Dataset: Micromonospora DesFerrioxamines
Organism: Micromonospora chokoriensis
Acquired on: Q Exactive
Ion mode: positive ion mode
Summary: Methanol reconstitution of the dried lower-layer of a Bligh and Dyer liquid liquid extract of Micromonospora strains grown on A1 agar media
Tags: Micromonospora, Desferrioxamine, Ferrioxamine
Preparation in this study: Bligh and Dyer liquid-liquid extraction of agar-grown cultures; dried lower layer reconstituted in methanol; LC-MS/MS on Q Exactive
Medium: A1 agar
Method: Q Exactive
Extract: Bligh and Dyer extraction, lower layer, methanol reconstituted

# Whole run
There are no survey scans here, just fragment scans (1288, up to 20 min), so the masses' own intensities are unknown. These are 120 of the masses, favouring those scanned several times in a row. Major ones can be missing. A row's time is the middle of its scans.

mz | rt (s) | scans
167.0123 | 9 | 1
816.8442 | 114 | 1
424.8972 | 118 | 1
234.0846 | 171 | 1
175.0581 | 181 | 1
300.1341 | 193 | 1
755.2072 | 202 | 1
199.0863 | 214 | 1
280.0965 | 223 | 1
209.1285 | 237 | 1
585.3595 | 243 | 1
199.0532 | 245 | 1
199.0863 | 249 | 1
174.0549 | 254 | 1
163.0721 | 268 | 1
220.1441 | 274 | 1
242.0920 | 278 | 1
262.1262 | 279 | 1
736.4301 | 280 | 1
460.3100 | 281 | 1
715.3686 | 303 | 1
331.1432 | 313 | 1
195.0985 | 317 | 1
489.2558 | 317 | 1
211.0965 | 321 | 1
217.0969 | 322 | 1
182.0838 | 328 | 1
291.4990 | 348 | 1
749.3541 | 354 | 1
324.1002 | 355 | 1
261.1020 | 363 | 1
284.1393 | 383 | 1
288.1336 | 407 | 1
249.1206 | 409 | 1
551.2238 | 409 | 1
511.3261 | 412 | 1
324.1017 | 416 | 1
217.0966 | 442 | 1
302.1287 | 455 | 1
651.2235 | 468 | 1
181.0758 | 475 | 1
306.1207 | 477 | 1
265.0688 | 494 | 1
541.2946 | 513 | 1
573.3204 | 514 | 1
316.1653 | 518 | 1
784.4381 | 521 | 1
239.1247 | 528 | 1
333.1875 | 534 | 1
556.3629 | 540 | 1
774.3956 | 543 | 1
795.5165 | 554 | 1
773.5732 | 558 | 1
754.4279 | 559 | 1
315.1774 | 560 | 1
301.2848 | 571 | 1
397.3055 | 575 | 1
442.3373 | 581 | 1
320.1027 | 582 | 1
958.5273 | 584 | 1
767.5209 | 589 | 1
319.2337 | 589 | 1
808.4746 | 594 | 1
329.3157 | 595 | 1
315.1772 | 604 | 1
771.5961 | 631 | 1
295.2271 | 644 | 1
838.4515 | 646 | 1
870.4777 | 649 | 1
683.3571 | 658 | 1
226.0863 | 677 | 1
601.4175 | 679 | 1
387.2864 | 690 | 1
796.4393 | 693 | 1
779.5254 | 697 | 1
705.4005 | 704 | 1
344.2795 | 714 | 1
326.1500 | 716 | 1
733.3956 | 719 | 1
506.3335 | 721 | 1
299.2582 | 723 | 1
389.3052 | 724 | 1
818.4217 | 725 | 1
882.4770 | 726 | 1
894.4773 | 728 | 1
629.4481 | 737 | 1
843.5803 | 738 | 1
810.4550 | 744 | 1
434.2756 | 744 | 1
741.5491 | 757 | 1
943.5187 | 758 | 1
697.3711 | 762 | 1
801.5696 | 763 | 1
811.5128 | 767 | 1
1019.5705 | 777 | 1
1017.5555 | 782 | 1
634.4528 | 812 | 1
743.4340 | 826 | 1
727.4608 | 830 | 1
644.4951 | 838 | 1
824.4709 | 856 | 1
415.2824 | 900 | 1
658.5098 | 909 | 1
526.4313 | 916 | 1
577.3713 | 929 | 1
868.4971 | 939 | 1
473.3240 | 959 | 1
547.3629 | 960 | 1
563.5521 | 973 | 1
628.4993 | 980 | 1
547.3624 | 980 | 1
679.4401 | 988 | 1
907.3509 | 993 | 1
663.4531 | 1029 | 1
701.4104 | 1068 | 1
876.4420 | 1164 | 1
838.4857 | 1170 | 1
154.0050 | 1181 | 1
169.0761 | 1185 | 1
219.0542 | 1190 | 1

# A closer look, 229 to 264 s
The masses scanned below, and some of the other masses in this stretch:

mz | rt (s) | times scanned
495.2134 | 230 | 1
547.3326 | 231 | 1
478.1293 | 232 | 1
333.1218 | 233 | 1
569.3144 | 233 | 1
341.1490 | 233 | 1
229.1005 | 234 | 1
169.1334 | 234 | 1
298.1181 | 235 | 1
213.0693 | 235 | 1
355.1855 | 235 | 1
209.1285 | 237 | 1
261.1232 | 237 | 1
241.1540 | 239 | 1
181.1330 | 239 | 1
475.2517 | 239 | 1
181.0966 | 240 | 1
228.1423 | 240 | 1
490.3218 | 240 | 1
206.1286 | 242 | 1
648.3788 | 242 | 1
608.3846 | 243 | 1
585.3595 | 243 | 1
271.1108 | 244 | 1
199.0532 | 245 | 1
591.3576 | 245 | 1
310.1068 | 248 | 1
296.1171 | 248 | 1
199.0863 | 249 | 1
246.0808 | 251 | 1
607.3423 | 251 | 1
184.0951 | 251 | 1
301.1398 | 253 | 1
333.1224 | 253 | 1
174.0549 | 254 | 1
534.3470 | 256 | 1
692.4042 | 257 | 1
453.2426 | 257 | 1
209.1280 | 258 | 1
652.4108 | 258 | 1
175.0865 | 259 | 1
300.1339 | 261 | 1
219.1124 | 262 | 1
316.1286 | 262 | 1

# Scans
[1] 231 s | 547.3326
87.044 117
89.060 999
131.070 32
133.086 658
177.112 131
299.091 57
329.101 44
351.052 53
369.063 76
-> [M+H]+ of C24H50O13, probably dodecaethylene glycol, OCCOCCOCCOCCOCCOCCOCCOCCOCCOCCOCCOCCO.
Candidates for C24H50O13 [M+H]+, with the chance of each:
dodecaethylene glycol, OCCOCCOCCOCCOCCOCCOCCOCCOCCOCCOCCOCCO: 83%
none of these: 17%

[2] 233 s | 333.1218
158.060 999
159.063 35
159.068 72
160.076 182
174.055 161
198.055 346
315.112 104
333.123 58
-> Ion C20H17N2O3+, likely [M+H]+ of C20H16N2O3; structure open.

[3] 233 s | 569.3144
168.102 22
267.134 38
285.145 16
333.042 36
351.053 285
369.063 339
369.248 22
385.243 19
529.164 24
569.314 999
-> Comes out with scan 1, and the two masses fit one molecule, C24H50O13, as [M+H]+ there and [M+Na]+ here. So this ion is probably C24H50NaO13+.

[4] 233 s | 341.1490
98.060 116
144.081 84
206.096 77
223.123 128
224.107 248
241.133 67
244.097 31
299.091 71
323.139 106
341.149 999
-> Ion C19H21N2O4+, likely [M+H]+ of C19H20N2O4; structure open.

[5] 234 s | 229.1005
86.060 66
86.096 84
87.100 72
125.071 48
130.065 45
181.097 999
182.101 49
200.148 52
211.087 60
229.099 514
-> Ion C10H17N2O2S+, likely [M+H]+ of C10H16N2O2S; structure open.
Candidates for C10H16N2O2S [M+H]+, with the chance of each:
cyclo(methionylpropyl), CSCCC1NC(=O)C2CCCN2C1=O: 40%
none of these: 60%

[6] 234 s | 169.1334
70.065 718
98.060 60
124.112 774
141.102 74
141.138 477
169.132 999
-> Composition C9H17N2O+; not identified further. Likely class: Carboxylic acids and derivatives.

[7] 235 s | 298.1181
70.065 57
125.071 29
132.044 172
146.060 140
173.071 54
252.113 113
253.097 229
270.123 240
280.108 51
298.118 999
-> Ion C16H16N3O3+, likely [M+H]+ of C16H15N3O3; structure open.
Candidates for C16H15N3O3 [M+H]+, with the chance of each:
O=C1Nc2ccccc2C1=CC1NC(=O)C2CCCN2C1=O (in silico): 11%
none of these: 89%

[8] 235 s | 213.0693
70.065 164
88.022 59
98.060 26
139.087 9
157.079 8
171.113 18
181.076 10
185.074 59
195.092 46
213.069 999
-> Ion C9H13N2O2S+, likely [M+H]+ of C9H12N2O2S; structure open.
Candidates, with the chance of each:
5-thia-1,7-diazatricyclo[7.3.0.03,7]dodecane-2,8-dione, O=C1C2CSCN2C(=O)C2CCCN12 as [M+H]+: 46%
O=C(O)C1CCCN1C(=O)C1CSCN1 as [M+H-H2O]+: 4%
none of these: 50%

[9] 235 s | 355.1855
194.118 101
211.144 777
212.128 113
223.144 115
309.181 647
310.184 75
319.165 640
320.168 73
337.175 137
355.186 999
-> [M+H]+ of C17H26N2O6; a weak lead is CC(C)CC1C(=O)N2CCCC2C2(O)OC(C(=O)O)(C(C)C)C(=O)N12 or something close to it.
Candidates for C17H26N2O6 [M+H]+, with the chance of each:
CC(C)CC1C(=O)N2CCCC2C2(O)OC(C(=O)O)(C(C)C)C(=O)N12: 27%
none of these: 73%

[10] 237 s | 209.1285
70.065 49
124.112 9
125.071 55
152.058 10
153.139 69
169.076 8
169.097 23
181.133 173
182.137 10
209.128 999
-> Composition C11H17N2O2+; not identified further.

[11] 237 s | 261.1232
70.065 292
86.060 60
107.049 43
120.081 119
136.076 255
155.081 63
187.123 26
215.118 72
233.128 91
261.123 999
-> Ion C14H17N2O3+, likely [M+H]+ of C14H16N2O3; structure open. Likely class: Carboxylic acids and derivatives.
Candidates for C14H16N2O3 [M+H]+, with the chance of each:
cyclo(-L-Phe-D-6-Hyp), O=C1C(Cc2ccccc2)N=C(O)C2(O)CCCN12: 18%
cyclo(Phe-4-Hyp), O=C1C(Cc2ccccc2)N=C(O)C2CC(O)CN12: 13%
cyclo(tyrosyl-prolyl), O=C1NC(Cc2ccc(O)cc2)C(=O)N2CCCC12: 13%
O=C1NC(Cc2ccccc2)C(=O)N2CCC(O)C12: 5%
3S-hydroxylcyclo(S-Pro-S-Phe), O=C1NC(Cc2ccccc2)C(=O)N2C(O)CCC12: 4%
none of these: 47%

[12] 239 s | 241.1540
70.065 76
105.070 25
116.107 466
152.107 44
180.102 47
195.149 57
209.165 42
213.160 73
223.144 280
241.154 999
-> Ion C12H21N2O3+, likely [M+H]+ of C12H20N2O3; structure open.

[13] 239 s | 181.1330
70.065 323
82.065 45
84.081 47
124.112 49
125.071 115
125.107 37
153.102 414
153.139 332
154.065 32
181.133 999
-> Composition C10H17N2O+; not identified further.

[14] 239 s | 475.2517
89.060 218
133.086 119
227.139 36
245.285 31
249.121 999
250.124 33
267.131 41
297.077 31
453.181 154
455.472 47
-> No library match. Formula: undetermined. Fragments with one fitting formula: 133.086 C6H13O3+, 89.060 C4H9O2+. Often a marker: 89.060 (polyethylene glycol unit); isomers are possible.

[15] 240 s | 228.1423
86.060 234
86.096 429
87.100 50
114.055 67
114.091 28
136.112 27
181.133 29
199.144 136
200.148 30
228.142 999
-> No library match. Formula: undetermined. Fragments with one fitting formula: 136.112 C9H14N+, 114.091 C6H12NO+, 86.096 C5H12N+, 86.060 C4H8NO+. Often a marker: 86.096 (leucine or isoleucine immonium); isomers are possible.

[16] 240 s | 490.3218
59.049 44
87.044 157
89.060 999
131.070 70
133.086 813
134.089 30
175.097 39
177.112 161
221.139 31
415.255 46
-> Ion C21H48NO11+, likely [M+NH4]+ of C21H44O11; structure open. Likely class: Organooxygen compounds.

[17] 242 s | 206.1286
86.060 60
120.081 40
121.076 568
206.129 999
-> Ion C11H16N3O+, likely [M+H]+ of C11H15N3O; structure open.

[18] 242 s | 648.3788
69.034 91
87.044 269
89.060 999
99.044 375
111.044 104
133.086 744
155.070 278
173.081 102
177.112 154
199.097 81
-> Ion C28H58NO15+, likely [M+NH4]+ of C28H54O15; structure open.
Candidates for C28H54O15 [M+NH4]+, with the chance of each:
OCCOCCOCCOCCOCCOCCOC1COC2C(OCCOCCOCCOCCOCCO)COC12 (in silico): 14%
none of these: 86%

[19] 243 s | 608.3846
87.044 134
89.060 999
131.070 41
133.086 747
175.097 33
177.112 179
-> [M+NH4]+ of C26H54O14. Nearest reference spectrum HO-PEG13-OH, OCCOCCOCCOCCOCCOCCOCCOCCOCCOCCOCCOCCOCCO; the fit is partial, so an isomer is as likely.

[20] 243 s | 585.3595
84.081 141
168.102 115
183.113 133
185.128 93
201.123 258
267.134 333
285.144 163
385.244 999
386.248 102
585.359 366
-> [M+H]+ of dehydroxynocardamine (C27H48N6O8); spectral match. C1CC(=O)NCCCCCNC(=O)CCC(=O)N(O)CCCCCNC(=O)CCC(=O)N(O)CCCCCNC1=O

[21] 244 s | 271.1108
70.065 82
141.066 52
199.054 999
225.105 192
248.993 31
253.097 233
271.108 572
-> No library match. Candidate ion formulas, none certain: C12H19N2O3S+, score 0.84. The first would be C12H18N2O3S as [M+H]+. Precursor loses CH2O2 to 225.105. Fragments with one fitting formula: 141.066 C6H9N2O2+, 70.065 C4H8N+.

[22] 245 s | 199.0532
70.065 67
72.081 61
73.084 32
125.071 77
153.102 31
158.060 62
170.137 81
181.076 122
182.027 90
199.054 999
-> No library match. Formula: undetermined. Precursor loses NH3 to 182.027. Fragments with one fitting formula: 125.071 C6H9N2O+, 72.081 C4H10N+, 70.065 C4H8N+. Often a marker: 70.065 (proline immonium); isomers are possible.

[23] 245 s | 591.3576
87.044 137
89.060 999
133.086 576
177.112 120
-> Elutes with scan 19, and together they fit one molecule, C26H54O14, as [M+NH4]+ there and [M+H]+ here. HO-PEG13-OH, C26H54O14, [M+H]+, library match (level 2). SMILES O(CCOCCOCCOCCOCCOCCO)CCOCCOCCOCCOCCOCCOCCO

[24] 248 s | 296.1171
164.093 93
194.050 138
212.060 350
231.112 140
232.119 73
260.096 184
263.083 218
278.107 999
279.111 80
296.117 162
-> Ion formula probably C12H18N5O2S+.

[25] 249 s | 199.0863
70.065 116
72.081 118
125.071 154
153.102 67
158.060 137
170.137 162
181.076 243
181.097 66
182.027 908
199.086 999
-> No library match. Formula: undetermined. Precursor loses H2O to 181.076. Fragments with one fitting formula: 72.081 C4H10N+.

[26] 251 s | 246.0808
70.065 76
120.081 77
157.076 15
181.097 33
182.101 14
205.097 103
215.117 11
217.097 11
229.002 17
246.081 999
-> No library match. Formula: undetermined. Fragments with one fitting formula: 157.076 C10H9N2+, 120.081 C8H10N+, 70.065 C4H8N+. Often a marker: 120.081 (phenylalanine immonium), 70.065 (proline immonium); isomers are possible.

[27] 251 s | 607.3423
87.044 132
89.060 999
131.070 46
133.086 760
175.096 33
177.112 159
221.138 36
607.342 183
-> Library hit: dehydroxynocardamine; C27H48N6O8; [M+Na]+; O=C1CCC(=O)NCCCCCN(O)C(=O)CCC(=O)NCCCCCN(O)C(=O)CCC(=O)NCCCCCN1.

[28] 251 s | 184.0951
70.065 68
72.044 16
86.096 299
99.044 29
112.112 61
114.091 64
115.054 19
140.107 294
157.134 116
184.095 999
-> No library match. Formula: undetermined. Fragments with one fitting formula: 140.107 C8H14NO+, 114.091 C6H12NO+, 112.112 C7H14N+, 86.096 C5H12N+, 70.065 C4H8N+. Often a marker: 86.096 (leucine or isoleucine immonium), 70.065 (proline immonium); isomers are possible.

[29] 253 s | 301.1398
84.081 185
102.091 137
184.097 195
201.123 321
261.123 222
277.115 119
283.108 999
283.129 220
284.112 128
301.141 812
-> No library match. Formula: undetermined. Precursor loses H2O to 283.129. Fragments with one fitting formula: 102.091 C5H12NO+, 84.081 C5H10N+. Often a marker: 84.081 (lysine or pipecolate immonium); isomers are possible.

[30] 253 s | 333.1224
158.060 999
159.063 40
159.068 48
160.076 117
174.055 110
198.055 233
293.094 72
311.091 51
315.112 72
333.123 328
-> Ion C20H17N2O3+, likely [M+H]+ of C20H16N2O3; structure open.

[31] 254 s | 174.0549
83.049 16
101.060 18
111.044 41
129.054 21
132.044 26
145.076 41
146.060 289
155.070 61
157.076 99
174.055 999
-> Ion C10H8NO2+, likely [M+H]+ of C10H7NO2; structure open.
Candidates, with the chance of each:
(2-oxo-2,3-dihydro-1H-indol-3-yl)acetic acid, O=C(O)CC1C(O)=Nc2ccccc21 as [M+H-H2O]+: 12%
4-quinolinecarboxylic acid, O=C(O)c1ccnc2ccccc12 as [M+H]+: 6%
none of these: 82%

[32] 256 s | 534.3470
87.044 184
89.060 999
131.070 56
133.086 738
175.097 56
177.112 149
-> Ion C23H52NO12+, likely [M+NH4]+ of C23H48O12; structure open.

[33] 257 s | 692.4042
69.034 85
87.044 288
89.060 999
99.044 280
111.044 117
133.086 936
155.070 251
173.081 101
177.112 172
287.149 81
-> Ion C30H62NO16+, likely [M+NH4]+ of C30H58O16; structure open.

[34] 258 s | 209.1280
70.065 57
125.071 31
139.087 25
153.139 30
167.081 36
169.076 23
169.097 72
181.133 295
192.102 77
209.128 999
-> Composition C11H17N2O2+; not identified further.

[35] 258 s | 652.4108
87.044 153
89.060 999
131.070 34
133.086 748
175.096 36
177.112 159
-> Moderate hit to HO-PEG14-OH, OCCOCCOCCOCCOCCOCCOCCOCCOCCOCCOCCOCCOCCOCCO; C28H58O15 as [M+NH4]+. The formula is firmer than the structure.

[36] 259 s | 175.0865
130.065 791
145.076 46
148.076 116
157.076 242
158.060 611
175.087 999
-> Composition C10H11N2O+; not identified further.

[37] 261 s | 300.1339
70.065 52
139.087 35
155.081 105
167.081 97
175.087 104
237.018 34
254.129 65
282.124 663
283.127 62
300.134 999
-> Ion C16H18N3O3+, likely [M+H]+ of C16H17N3O3; structure open.
Candidates for C16H17N3O3 [M+H]+, with the chance of each:
O=C1C2CC3(O)c4ccccc4NC3N2C(=O)C2CCCN12: 45%
O=C1NC(CC23OC2Nc2ccccc23)C(=O)N2CCCC12 (in silico): 3%
none of these: 52%

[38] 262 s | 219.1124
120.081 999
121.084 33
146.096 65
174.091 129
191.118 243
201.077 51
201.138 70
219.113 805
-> Ion C12H15N2O2+, likely [M+H]+ of C12H14N2O2; structure open.
Candidates for C12H14N2O2 [M+H]+, with the chance of each:
Cyclo(L-Phe-Ala), CC1NC(=O)C(Cc2ccccc2)NC1=O: 31%
none of these: 69%

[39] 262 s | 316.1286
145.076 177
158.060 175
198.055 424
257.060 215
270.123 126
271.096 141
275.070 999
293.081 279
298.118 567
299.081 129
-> Ion C16H18N3O4+, likely [M+H]+ of C16H17N3O4; structure open.

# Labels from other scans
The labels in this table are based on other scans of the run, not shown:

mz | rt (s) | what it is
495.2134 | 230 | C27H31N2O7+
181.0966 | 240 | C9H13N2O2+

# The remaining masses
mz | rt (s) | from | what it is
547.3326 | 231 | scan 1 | likely dodecaethylene glycol, C24H50O13 [M+H]+, usually a lab contaminant
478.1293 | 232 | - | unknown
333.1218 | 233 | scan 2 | probably C20H16N2O3 [M+H]+
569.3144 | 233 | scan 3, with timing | probably [M+Na]+ of the molecule that gives 547.3326 (likely dodecaethylene glycol), usually a lab contaminant
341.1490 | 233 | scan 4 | probably C19H20N2O4 [M+H]+
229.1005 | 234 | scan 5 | probably C10H16N2O2S [M+H]+
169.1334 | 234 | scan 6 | C9H17N2O+
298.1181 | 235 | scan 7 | probably C16H15N3O3 [M+H]+
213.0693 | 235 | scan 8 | probably C9H12N2O2S [M+H]+
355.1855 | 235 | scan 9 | tentatively CC(C)CC1C(=O)N2CCCC2C2(O)OC(C(=O)O)(C(C)C)C(=O)N12 or an isomer, C17H26N2O6 [M+H]+
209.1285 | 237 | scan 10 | C11H17N2O2+
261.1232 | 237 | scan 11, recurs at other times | probably C14H16N2O3 [M+H]+ (perhaps background, or a peak's tail)
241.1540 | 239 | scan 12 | probably C12H20N2O3 [M+H]+
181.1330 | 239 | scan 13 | C10H17N2O+
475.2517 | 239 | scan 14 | unknown
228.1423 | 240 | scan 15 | unknown
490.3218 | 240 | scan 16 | probably C21H44O11 [M+NH4]+, in a PEG-type series, so probably a contaminant
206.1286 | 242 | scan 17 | probably C11H15N3O [M+H]+
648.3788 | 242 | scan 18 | probably C28H54O15 [M+NH4]+, in a PEG-type series, so probably a contaminant
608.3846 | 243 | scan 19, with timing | probably [M+NH4]+ of the molecule that gives 591.3576 (putatively HO-PEG13-OH), usually a lab contaminant
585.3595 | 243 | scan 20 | putatively dehydroxynocardamine, C27H48N6O8 [M+H]+
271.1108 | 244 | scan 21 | unknown
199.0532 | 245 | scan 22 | unknown
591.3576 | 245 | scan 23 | putatively HO-PEG13-OH, C26H54O14 [M+H]+, usually a lab contaminant
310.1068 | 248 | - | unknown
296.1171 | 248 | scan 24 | tentatively C12H18N5O2S+
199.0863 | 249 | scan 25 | unknown
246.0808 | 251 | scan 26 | unknown
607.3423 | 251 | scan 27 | putatively dehydroxynocardamine, C27H48N6O8 [M+Na]+
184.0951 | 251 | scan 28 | unknown
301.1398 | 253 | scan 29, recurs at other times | unknown (perhaps background, or a peak's tail)
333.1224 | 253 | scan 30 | probably C20H16N2O3 [M+H]+
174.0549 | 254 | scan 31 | probably C10H7NO2 [M+H]+
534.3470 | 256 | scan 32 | probably C23H48O12 [M+NH4]+, in a PEG-type series, so probably a contaminant
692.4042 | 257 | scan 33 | probably C30H58O16 [M+NH4]+, in a PEG-type series, so probably a contaminant
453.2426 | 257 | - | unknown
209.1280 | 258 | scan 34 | C11H17N2O2+
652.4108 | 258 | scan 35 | tentatively HO-PEG14-OH or an isomer, C28H58O15 [M+NH4]+, usually a lab contaminant
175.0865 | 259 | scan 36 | C10H11N2O+
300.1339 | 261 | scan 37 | probably C16H17N3O3 [M+H]+
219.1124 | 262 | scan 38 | probably C12H14N2O2 [M+H]+
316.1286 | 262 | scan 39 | probably C16H17N3O4 [M+H]+

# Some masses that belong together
- At 231 s, 2 masses probably come from one molecule, likely dodecaethylene glycol (C24H50O13), usually a lab contaminant: 547.3326 [M+H]+ and 569.3144 [M+Na]+.
- At 245 s, 2 masses probably come from one molecule, putatively HO-PEG13-OH (C26H54O14), usually a lab contaminant: 591.3576 [M+H]+ and 608.3846 [M+NH4]+.